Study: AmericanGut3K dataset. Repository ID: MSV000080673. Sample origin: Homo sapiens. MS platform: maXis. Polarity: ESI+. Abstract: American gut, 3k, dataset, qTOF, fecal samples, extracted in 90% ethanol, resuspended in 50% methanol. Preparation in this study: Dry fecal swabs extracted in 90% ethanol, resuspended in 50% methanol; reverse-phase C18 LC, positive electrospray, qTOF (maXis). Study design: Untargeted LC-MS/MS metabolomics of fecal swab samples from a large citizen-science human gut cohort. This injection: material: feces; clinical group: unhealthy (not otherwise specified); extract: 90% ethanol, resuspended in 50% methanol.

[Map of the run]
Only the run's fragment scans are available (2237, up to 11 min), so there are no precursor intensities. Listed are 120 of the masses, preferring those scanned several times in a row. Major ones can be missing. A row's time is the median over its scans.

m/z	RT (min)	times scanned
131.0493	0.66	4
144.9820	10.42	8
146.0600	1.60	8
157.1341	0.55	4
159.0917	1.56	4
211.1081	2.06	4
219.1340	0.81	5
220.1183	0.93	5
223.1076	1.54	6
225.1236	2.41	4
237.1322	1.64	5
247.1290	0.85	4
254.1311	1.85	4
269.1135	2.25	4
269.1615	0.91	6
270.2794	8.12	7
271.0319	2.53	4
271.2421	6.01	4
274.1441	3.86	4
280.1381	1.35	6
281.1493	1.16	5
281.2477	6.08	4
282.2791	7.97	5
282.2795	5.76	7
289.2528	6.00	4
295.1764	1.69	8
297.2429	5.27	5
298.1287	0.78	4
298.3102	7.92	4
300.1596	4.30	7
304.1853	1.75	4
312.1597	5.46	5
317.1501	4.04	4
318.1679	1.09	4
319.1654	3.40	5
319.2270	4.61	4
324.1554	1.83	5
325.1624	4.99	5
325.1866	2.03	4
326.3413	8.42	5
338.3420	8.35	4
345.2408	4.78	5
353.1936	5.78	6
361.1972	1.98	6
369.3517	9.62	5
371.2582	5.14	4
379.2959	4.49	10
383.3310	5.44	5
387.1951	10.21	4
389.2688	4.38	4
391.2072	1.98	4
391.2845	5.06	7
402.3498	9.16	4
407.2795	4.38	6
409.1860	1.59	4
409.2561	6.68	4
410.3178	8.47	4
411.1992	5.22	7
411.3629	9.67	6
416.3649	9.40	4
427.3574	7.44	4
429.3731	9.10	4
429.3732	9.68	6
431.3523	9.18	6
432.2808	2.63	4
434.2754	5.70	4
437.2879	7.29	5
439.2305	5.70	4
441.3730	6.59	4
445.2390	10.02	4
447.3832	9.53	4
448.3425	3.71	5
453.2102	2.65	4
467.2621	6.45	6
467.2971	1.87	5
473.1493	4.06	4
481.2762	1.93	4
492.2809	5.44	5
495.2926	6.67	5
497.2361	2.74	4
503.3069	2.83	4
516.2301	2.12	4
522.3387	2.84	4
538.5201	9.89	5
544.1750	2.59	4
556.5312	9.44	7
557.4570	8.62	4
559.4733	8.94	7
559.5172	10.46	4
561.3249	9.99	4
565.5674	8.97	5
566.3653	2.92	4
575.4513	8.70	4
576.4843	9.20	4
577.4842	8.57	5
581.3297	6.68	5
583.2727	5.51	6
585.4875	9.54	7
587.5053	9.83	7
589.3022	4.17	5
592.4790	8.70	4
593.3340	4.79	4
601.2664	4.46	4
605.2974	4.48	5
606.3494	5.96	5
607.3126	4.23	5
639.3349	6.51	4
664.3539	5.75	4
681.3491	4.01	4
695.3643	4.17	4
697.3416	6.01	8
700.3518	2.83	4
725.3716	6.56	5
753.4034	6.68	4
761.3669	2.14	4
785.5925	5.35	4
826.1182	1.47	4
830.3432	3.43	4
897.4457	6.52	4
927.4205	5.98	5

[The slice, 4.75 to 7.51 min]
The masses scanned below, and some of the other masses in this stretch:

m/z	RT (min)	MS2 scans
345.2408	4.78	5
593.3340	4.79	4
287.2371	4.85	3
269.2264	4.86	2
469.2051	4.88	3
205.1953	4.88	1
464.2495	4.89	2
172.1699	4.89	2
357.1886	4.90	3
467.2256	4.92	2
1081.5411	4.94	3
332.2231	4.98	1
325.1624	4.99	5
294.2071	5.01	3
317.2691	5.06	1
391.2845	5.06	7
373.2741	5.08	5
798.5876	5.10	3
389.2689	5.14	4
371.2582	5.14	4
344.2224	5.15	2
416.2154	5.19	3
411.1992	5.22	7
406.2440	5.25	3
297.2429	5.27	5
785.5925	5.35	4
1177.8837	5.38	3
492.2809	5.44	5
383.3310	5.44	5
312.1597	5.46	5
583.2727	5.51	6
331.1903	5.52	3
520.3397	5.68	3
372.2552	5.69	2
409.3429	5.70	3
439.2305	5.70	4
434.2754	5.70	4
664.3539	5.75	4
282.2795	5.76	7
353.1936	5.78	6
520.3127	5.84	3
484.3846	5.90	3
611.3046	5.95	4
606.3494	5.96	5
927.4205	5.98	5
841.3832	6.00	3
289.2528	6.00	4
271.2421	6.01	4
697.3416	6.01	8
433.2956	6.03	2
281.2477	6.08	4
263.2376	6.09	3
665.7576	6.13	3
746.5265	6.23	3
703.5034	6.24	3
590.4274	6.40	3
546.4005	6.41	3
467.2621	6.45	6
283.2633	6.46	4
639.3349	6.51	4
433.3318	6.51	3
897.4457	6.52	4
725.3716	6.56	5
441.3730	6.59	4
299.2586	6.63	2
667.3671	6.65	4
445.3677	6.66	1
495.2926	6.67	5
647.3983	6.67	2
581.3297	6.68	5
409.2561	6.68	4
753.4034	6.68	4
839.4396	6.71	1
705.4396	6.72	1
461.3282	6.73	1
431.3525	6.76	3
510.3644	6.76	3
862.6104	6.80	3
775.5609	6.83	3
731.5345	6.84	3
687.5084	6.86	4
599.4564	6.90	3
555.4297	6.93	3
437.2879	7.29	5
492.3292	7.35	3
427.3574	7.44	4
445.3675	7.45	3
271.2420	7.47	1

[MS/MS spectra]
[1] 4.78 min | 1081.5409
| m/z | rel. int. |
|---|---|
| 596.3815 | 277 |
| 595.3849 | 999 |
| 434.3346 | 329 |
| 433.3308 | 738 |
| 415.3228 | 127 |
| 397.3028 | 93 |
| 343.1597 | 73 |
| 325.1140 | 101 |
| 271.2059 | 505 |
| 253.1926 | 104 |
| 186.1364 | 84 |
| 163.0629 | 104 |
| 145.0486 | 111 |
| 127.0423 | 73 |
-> Composition C51H85O24+; not identified further. This scan alone may not settle the call. (p = 0.97).
Peaks:
145.0486 C6H9O4+
271.2059 C19H27O+
325.1140 C12H21O10+
343.1597 C13H27O10+
433.3308 C27H45O4+
595.3849 C33H55O9+

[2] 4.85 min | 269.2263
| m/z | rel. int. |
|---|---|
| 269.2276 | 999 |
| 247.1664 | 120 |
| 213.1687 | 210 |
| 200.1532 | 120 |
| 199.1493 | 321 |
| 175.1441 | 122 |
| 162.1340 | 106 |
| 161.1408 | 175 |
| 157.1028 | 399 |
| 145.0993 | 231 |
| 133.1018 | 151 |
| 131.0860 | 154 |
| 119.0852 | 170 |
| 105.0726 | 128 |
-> Ion formula probably C20H29+.

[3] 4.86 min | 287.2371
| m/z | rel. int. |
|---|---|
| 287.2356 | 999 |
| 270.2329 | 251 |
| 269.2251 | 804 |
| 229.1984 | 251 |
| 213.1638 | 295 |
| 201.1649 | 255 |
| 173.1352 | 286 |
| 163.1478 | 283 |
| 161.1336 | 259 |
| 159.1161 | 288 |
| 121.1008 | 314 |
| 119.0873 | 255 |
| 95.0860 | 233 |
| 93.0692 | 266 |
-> Composition C20H31O+; not identified further.

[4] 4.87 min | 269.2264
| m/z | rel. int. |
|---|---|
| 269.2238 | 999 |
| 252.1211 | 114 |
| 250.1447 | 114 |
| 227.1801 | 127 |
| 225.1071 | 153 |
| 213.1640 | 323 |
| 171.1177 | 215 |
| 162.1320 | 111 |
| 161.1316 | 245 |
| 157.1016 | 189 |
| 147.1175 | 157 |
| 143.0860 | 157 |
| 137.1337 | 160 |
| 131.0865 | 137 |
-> Mass differences fit C3H6 to 227.1801, C4H8 to 213.1640. Fragments with one fitting formula: 171.1177 C13H15+, 157.1016 C12H13+, 147.1175 C11H15+, 143.0860 C11H11+.

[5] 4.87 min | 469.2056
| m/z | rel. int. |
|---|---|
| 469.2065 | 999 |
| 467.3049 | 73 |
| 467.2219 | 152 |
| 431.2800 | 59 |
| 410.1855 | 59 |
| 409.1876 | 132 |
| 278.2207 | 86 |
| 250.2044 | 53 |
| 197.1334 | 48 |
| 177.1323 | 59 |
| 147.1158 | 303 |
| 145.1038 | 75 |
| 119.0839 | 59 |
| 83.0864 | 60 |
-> Ion formula probably C21H34NaO10+. This scan alone may not settle the call.

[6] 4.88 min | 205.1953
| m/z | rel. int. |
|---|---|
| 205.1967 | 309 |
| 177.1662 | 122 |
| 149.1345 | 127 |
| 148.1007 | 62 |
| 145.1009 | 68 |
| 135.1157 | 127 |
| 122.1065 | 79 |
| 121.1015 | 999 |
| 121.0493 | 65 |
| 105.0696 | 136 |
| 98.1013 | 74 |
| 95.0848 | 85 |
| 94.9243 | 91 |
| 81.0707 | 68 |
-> Composition C15H25+; not identified further. (p = 1.00).
Peaks:
81.0707 C6H9+
95.0848 C7H11+
105.0696 C8H9+
121.1015 C9H13+ loss of C6H12
205.1967 C15H25+ (precursor)

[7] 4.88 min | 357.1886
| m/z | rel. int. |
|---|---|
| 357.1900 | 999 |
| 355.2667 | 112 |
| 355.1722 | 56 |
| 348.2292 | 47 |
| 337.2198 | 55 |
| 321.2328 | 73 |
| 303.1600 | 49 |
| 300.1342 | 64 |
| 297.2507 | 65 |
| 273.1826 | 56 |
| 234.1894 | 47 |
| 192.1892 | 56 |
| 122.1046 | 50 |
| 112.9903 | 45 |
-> Ion formula probably C16H30NaO7+. May be an in-source fragment.

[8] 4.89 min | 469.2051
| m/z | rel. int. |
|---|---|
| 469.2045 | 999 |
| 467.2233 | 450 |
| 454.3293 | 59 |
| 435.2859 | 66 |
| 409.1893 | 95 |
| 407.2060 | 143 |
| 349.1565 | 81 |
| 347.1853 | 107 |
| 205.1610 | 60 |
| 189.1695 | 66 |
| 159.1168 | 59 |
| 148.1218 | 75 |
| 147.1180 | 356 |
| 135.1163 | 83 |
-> Ion formula probably C21H34NaO10+. This scan alone may not settle the call.

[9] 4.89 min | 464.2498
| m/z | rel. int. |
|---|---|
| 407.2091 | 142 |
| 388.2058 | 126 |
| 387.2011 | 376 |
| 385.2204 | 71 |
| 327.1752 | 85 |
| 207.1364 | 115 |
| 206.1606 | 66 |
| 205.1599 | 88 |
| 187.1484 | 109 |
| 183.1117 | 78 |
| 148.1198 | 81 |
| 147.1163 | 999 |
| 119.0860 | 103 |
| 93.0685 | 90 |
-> Ion formula probably C21H38NO10+. This scan alone may not settle the call. (p = 0.81).
Peaks:
119.0860 C9H11+
147.1163 C11H15+
187.1484 C14H19+
385.2204 C20H33O7+ loss of CH5NO3
387.2011 C19H31O8+ loss of C2H7NO2

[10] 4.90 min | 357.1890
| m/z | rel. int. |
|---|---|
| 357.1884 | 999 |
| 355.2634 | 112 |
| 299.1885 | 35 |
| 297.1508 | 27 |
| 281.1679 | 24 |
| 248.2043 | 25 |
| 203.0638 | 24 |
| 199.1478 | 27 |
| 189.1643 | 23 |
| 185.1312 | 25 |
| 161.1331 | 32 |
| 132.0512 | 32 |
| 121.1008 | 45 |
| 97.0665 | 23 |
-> Fragments with one fitting formula: 161.1331 C12H17+, 121.1008 C9H13+.

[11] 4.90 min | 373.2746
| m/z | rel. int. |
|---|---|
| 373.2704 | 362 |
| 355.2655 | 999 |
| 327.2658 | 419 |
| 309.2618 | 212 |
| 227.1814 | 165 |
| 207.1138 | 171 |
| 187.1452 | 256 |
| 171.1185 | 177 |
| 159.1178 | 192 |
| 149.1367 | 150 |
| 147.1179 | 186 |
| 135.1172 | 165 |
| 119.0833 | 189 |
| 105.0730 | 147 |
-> Ion formula probably C24H37O3+.

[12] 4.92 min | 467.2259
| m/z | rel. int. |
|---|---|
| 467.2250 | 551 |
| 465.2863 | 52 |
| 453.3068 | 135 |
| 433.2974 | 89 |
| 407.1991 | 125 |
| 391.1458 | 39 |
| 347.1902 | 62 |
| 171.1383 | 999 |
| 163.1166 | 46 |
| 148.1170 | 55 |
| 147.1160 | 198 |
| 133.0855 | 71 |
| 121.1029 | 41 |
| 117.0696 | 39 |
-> Ion formula probably C22H36NaO9+. This scan alone may not settle the call. (p = 0.70).
Peaks:
133.0855 C6H13O3+
147.1160 C11H15+
171.1383 C10H19O2+
467.2250 C22H36NaO9+ (precursor)

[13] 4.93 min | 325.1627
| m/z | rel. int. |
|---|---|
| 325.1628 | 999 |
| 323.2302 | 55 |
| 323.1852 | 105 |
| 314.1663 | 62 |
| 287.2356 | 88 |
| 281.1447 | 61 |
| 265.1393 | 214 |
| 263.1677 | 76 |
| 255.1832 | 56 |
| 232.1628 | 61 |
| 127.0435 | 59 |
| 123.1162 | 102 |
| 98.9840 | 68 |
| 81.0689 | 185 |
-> Ion formula probably C15H26NaO6+. This scan alone may not settle the call.

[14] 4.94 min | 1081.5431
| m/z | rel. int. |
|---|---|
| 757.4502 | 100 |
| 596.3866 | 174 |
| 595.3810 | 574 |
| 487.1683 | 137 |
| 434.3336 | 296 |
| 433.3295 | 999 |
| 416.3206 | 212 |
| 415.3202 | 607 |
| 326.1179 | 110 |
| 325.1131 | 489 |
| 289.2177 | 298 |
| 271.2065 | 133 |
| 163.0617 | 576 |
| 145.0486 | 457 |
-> No confident match or formula.

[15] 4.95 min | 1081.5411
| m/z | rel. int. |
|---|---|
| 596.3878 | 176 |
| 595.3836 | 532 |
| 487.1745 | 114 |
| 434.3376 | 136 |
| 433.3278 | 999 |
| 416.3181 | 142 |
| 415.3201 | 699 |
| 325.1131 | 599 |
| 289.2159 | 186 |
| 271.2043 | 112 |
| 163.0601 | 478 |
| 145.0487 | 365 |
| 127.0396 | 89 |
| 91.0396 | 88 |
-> Composition C51H85O24+; not identified further. (p = 0.99).
Peaks:
91.0396 C3H7O3+
127.0396 C6H7O3+
145.0487 C6H9O4+
163.0601 C6H11O5+
289.2159 C19H29O2+
325.1131 C12H21O10+
415.3201 C27H43O3+
434.3376 C27H46O4+•
487.1745 C29H27O7+
595.3836 C33H55O9+

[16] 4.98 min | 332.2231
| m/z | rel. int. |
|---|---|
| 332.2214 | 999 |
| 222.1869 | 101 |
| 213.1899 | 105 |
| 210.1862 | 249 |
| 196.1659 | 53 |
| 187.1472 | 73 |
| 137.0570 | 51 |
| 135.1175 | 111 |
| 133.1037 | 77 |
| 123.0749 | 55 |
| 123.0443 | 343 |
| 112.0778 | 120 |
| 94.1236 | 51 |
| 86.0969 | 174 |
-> Ion formula probably C20H30NO3+.

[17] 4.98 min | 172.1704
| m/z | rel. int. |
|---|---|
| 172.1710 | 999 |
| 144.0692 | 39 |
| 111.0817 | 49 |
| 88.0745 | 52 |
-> Ion formula probably C10H22NO+. This scan alone may not settle the call.

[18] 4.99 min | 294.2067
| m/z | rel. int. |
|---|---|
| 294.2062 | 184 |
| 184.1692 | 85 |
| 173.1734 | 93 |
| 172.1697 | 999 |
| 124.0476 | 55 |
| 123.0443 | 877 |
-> Likely formula C17H27NO3 ([M+H]+, ion C17H28NO3+). (p = 0.99).
Chance of each structure for C17H27NO3 [M+H]+:
N-[(3,4-dihydroxyphenyl)methyl]decanamide, CCCCCCCCCC(=O)NCc1ccc(O)c(O)c1 (0.22)
N-[(3,4-dihydroxyphenyl)methyl]-8-methylnonanamide, CC(C)CCCCCCC(=O)NCc1ccc(O)c(O)c1 (in silico) (0.03)
none of these (0.75)
Peaks:
123.0443 C7H7O2+
172.1697 C10H22NO+
184.1692 C11H22NO+
294.2062 C17H28NO3+ (precursor)

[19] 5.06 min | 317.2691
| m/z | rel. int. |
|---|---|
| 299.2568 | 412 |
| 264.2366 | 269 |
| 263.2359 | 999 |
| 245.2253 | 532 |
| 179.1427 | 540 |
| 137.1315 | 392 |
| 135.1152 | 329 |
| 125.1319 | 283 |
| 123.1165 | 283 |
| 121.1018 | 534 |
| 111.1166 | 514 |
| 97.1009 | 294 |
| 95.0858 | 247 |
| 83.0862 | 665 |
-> Composition C18H37O4+; not identified further. (p = 0.99). Likely class: Fatty Acyls.
Peaks:
83.0862 C6H11+
95.0858 C7H11+
97.1009 C7H13+
111.1166 C8H15+
121.1018 C9H13+
123.1165 C9H15+
125.1319 C9H17+
245.2253 C18H29+
263.2359 C18H31O+ loss of 3 H2O
299.2568 C18H35O3+ loss of H2O

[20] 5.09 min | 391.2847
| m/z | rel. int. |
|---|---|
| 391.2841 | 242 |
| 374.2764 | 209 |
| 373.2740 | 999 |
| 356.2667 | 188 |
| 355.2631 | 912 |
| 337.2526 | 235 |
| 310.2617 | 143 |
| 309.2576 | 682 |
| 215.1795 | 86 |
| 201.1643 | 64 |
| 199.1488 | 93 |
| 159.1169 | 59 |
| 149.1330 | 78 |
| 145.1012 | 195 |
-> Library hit: 12-Ketolithocholic acid; C24H38O4; [M+H]+; CC(CCC(=O)O)C1CCC2C3CCC4CC(O)CCC4(C)C3CC(=O)C12C. Stereochemistry is not determined.
Peaks:
145.1012 C11H13+
149.1330 C11H17+
199.1488 C15H19+
201.1643 C15H21+
215.1795 C16H23+
309.2576 C23H33+
337.2526 C24H33O+ loss of 3 H2O
355.2631 C24H35O2+ loss of 2 H2O
373.2740 C24H37O3+ loss of H2O
391.2841 C24H39O4+ (precursor)

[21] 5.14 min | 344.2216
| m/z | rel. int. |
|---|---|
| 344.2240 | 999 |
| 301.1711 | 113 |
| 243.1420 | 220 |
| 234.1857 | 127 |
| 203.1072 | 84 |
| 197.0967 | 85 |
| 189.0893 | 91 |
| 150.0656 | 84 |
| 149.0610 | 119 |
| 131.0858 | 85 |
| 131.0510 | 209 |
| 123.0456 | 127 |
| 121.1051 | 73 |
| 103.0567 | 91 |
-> Ion formula probably C21H30NO3+.

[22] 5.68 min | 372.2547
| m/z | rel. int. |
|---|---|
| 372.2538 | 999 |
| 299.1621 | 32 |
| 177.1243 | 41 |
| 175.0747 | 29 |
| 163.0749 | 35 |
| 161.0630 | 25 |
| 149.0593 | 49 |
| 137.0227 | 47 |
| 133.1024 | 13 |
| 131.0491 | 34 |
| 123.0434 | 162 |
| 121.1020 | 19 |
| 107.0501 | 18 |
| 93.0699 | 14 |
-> Composition C23H34NO3+; not identified further. (p = 0.99).
Peaks:
93.0699 C7H9+
107.0501 C7H7O+
121.1020 C9H13+
123.0434 C7H7O2+
131.0491 C9H7O+
137.0227 C7H5O3+
149.0593 C9H9O2+
163.0749 C10H11O2+
175.0747 C11H11O2+
372.2538 C23H34NO3+ (precursor)

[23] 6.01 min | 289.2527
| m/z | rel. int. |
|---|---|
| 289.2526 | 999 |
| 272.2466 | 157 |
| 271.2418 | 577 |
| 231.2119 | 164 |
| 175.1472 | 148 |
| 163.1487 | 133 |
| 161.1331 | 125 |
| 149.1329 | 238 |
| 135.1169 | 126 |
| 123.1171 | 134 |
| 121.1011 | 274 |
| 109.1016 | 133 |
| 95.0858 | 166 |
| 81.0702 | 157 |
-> Composition C20H33O+; not identified further. (p = 1.00).
Peaks:
81.0702 C6H9+
95.0858 C7H11+
109.1016 C8H13+
121.1011 C9H13+
123.1171 C9H15+
135.1169 C10H15+
149.1329 C11H17+
161.1331 C12H17+
163.1487 C12H19+
271.2418 C20H31+ loss of H2O
289.2526 C20H33O+ (precursor)

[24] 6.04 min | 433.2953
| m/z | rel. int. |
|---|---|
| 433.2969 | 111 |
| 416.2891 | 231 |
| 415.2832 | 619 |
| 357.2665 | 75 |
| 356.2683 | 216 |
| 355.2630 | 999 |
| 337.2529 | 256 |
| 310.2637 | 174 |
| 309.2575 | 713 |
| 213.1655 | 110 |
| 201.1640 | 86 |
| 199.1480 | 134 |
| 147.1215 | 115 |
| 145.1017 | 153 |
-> Likely formula C26H40O5 ([M+H]+, ion C26H41O5+). (p = 0.83).
Chance of each structure for C26H40O5 [M+H]+:
CC(=O)OC1CCC2(C)C(CCC3C2CC(=O)C2(C)C(C(C)CCC(=O)O)CCC32)C1 (0.44)
none of these (0.56)
Peaks:
145.1017 C11H13+
199.1480 C15H19+
201.1640 C15H21+
309.2575 C23H33+
337.2529 C24H33O+
355.2630 C24H35O2+ loss of C2H6O3
415.2832 C26H39O4+ loss of H2O
433.2969 C26H41O5+ (precursor)

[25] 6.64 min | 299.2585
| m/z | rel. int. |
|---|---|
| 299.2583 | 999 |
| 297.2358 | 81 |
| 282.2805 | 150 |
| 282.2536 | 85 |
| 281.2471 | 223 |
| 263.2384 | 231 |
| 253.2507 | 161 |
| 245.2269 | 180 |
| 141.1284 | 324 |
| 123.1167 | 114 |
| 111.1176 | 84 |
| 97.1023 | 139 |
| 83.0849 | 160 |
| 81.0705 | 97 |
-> Composition C18H35O3+; not identified further. This scan alone may not settle the call. (p = 0.97).
Peaks:
81.0705 C6H9+
83.0849 C6H11+
111.1176 C8H15+
123.1167 C9H15+
141.1284 C9H17O+
245.2269 C18H29+ loss of 3 H2O
281.2471 C18H33O2+ loss of H2O
299.2583 C18H35O3+ (precursor)

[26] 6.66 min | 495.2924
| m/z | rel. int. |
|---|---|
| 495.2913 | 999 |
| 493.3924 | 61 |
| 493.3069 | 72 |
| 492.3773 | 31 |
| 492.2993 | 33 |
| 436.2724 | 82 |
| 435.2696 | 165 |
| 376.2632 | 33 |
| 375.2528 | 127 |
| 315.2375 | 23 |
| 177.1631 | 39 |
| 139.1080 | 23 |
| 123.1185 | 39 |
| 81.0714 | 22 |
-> Ion formula probably C25H44NaO8+.

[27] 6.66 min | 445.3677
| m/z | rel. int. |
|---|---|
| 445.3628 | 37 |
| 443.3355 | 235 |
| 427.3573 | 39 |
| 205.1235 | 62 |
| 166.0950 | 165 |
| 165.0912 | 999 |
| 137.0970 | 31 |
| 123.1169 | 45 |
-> Likely formula C29H48O3 ([M+H]+, ion C29H49O3+). (p = 0.81). Likely class: Prenol lipids.
Chance of each structure for C29H48O3 [M+H]+:
Cc1c(C)c2c(c(C)c1O)CCC(C)(CCCC(C)CCCC(C)CCCC(C)C=O)O2 (in silico) (0.08)
Cc1c(C)c2c(c(C)c1O)CC(=O)C(C)(CCCC(C)CCCC(C)CCCC(C)C)O2 (0.04)
Cc1c(C)c2c(c(C)c1O)CCC(C)(CCCC(C)CCCC(C)CCCC1(C)CO1)O2 (in silico) (0.04)
none of these (0.84)
Peaks:
123.1169 C9H15+
165.0912 C10H13O2+
445.3628 C29H49O3+ (precursor)

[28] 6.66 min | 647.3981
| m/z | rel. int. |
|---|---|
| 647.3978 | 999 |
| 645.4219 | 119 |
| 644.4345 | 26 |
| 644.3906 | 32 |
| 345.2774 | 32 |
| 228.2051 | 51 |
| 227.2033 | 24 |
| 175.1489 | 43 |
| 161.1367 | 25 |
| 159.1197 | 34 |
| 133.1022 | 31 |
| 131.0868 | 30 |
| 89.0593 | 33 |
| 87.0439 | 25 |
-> Ion formula probably C37H59O7S+.

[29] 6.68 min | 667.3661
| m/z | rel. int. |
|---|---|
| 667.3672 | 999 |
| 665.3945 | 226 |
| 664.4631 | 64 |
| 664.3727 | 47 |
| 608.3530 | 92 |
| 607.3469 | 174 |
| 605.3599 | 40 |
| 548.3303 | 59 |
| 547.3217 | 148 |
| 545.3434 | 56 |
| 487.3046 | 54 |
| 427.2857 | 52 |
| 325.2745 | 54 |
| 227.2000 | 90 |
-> Mass differences fit C2H4O2 to 607.3469, C6H12O6 to 487.3046.

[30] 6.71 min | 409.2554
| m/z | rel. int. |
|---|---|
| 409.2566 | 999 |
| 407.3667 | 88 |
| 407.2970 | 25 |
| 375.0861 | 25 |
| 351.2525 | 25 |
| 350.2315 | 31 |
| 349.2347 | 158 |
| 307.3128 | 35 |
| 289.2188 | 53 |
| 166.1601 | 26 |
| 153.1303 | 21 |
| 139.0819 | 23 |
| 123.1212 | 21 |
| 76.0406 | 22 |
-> Ion formula probably C21H38NaO6+. This scan alone may not settle the call.

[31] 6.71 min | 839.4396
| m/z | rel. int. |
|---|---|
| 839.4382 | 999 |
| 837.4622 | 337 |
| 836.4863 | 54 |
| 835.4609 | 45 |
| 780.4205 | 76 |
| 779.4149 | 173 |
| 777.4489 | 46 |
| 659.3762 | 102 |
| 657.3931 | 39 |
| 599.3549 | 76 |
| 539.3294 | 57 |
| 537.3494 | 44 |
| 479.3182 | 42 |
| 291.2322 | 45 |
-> Ion formula probably C41H68NaO16+. This scan alone may not settle the call.

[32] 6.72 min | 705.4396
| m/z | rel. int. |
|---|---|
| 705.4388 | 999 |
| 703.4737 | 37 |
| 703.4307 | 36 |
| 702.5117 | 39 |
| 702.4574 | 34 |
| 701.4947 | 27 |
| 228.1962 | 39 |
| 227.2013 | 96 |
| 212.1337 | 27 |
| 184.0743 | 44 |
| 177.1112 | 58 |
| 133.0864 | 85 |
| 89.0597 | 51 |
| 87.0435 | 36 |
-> Fragments with one fitting formula: 133.0864 C6H13O3+, 89.0597 C4H9O2+, 87.0435 C4H7O2+.

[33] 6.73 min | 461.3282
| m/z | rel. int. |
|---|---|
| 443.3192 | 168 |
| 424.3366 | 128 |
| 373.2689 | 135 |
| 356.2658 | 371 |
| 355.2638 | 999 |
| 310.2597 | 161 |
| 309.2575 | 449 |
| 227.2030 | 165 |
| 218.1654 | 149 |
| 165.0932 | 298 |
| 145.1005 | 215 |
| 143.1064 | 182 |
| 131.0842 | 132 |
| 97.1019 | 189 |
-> Ion formula probably C28H45O5+.

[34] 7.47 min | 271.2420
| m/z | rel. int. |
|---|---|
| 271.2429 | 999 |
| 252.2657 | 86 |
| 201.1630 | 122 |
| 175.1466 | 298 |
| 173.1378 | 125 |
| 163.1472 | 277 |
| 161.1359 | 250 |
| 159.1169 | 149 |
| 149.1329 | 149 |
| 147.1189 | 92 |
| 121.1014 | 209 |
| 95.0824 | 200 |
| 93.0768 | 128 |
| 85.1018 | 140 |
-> Ion formula probably C20H31+.

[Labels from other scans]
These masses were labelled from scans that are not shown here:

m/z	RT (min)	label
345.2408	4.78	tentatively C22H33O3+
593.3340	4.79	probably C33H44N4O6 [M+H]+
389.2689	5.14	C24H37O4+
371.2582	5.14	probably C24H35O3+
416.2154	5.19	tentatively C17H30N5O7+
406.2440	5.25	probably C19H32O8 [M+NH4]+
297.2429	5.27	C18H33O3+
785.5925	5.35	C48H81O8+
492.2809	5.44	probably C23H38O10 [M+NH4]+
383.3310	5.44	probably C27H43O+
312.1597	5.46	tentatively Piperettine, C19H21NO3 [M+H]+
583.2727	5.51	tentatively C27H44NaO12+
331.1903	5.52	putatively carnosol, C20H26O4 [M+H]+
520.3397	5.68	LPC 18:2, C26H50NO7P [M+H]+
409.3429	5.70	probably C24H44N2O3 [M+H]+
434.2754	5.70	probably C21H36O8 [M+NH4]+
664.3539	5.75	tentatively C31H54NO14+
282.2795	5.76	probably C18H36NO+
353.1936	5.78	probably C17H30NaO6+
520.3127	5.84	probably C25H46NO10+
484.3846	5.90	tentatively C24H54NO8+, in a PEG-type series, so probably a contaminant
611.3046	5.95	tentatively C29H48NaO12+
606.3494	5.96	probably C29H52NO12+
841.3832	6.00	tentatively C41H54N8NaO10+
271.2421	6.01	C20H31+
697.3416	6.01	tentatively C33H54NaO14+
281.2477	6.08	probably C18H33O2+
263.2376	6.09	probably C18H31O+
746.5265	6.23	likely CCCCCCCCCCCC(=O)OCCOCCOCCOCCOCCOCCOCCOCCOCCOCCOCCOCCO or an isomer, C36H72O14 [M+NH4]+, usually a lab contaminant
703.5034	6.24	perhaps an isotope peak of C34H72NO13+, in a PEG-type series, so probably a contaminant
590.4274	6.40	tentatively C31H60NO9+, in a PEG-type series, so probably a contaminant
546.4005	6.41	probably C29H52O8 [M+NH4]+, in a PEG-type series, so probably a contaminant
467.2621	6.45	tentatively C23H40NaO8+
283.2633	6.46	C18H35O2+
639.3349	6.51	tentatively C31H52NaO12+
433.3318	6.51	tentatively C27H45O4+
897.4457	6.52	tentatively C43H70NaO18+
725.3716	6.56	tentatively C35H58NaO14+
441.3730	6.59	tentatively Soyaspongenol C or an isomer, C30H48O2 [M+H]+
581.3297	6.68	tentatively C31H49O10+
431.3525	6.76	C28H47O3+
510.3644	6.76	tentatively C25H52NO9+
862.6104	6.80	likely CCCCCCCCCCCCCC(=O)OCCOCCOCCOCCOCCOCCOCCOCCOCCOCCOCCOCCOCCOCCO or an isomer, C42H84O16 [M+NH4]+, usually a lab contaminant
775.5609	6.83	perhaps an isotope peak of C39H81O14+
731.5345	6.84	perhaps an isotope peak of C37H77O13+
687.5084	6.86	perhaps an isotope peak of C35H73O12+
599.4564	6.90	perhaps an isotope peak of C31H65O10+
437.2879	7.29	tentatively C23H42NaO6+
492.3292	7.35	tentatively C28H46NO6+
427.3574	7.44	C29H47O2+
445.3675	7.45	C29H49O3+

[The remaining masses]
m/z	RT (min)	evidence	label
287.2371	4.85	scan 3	probably C20H31O+
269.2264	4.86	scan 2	tentatively C20H29+
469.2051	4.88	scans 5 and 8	tentatively C21H34NaO10+
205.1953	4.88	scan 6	C15H25+
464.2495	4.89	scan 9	tentatively C21H38NO10+
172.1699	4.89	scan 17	tentatively C10H22NO+
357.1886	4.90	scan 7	tentatively C16H30NaO7+
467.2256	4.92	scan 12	tentatively C22H36NaO9+
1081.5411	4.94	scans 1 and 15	probably C51H85O24+
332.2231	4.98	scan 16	tentatively C20H30NO3+
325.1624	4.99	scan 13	tentatively C15H26NaO6+
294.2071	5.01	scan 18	probably C17H27NO3 [M+H]+
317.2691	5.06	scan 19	C18H37O4+
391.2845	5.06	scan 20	putatively 12-Ketolithocholic acid, C24H38O4 [M+H]+
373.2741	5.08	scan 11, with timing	probably [M+H-H2O]+ of the molecule that gives 391.2845 (putatively 12-Ketolithocholic acid)
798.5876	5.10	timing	probably [2M+NH4]+ of the molecule that gives 391.2845 (putatively 12-Ketolithocholic acid)
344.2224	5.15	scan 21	tentatively C21H30NO3+
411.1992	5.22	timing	probably [M+Na]+ of the molecule that gives 406.2440 (C19H32O8)
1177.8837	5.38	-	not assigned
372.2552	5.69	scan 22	C23H34NO3+
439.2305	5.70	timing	probably [M+Na]+ of the molecule that gives 434.2754 (C21H36O8)
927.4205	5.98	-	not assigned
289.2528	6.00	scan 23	C20H33O+
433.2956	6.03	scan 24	probably C26H40O5 [M+H]+
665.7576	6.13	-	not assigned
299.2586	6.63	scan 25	probably C18H35O3+
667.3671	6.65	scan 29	not assigned
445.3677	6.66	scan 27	probably C29H48O3 [M+H]+
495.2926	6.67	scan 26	tentatively C25H44NaO8+
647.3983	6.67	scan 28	tentatively C37H59O7S+
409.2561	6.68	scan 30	tentatively C21H38NaO6+
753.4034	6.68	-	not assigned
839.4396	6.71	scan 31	tentatively C41H68NaO16+
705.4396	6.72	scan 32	not assigned
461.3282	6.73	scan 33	tentatively C28H45O5+
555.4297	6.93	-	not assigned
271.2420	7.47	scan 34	tentatively C20H31+

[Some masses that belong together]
- At 5.06 min, 3 masses probably come from one molecule, putatively 12-Ketolithocholic acid (C24H38O4): 391.2845 [M+H]+, 373.2741 [M+H-H2O]+ and 798.5876 [2M+NH4]+.
- At 5.25 min, 2 masses probably come from one molecule, C19H32O8: 406.2440 [M+NH4]+ and 411.1992 [M+Na]+.
- At 5.70 min, 2 masses probably come from one molecule, C21H36O8: 434.2754 [M+NH4]+ and 439.2305 [M+Na]+.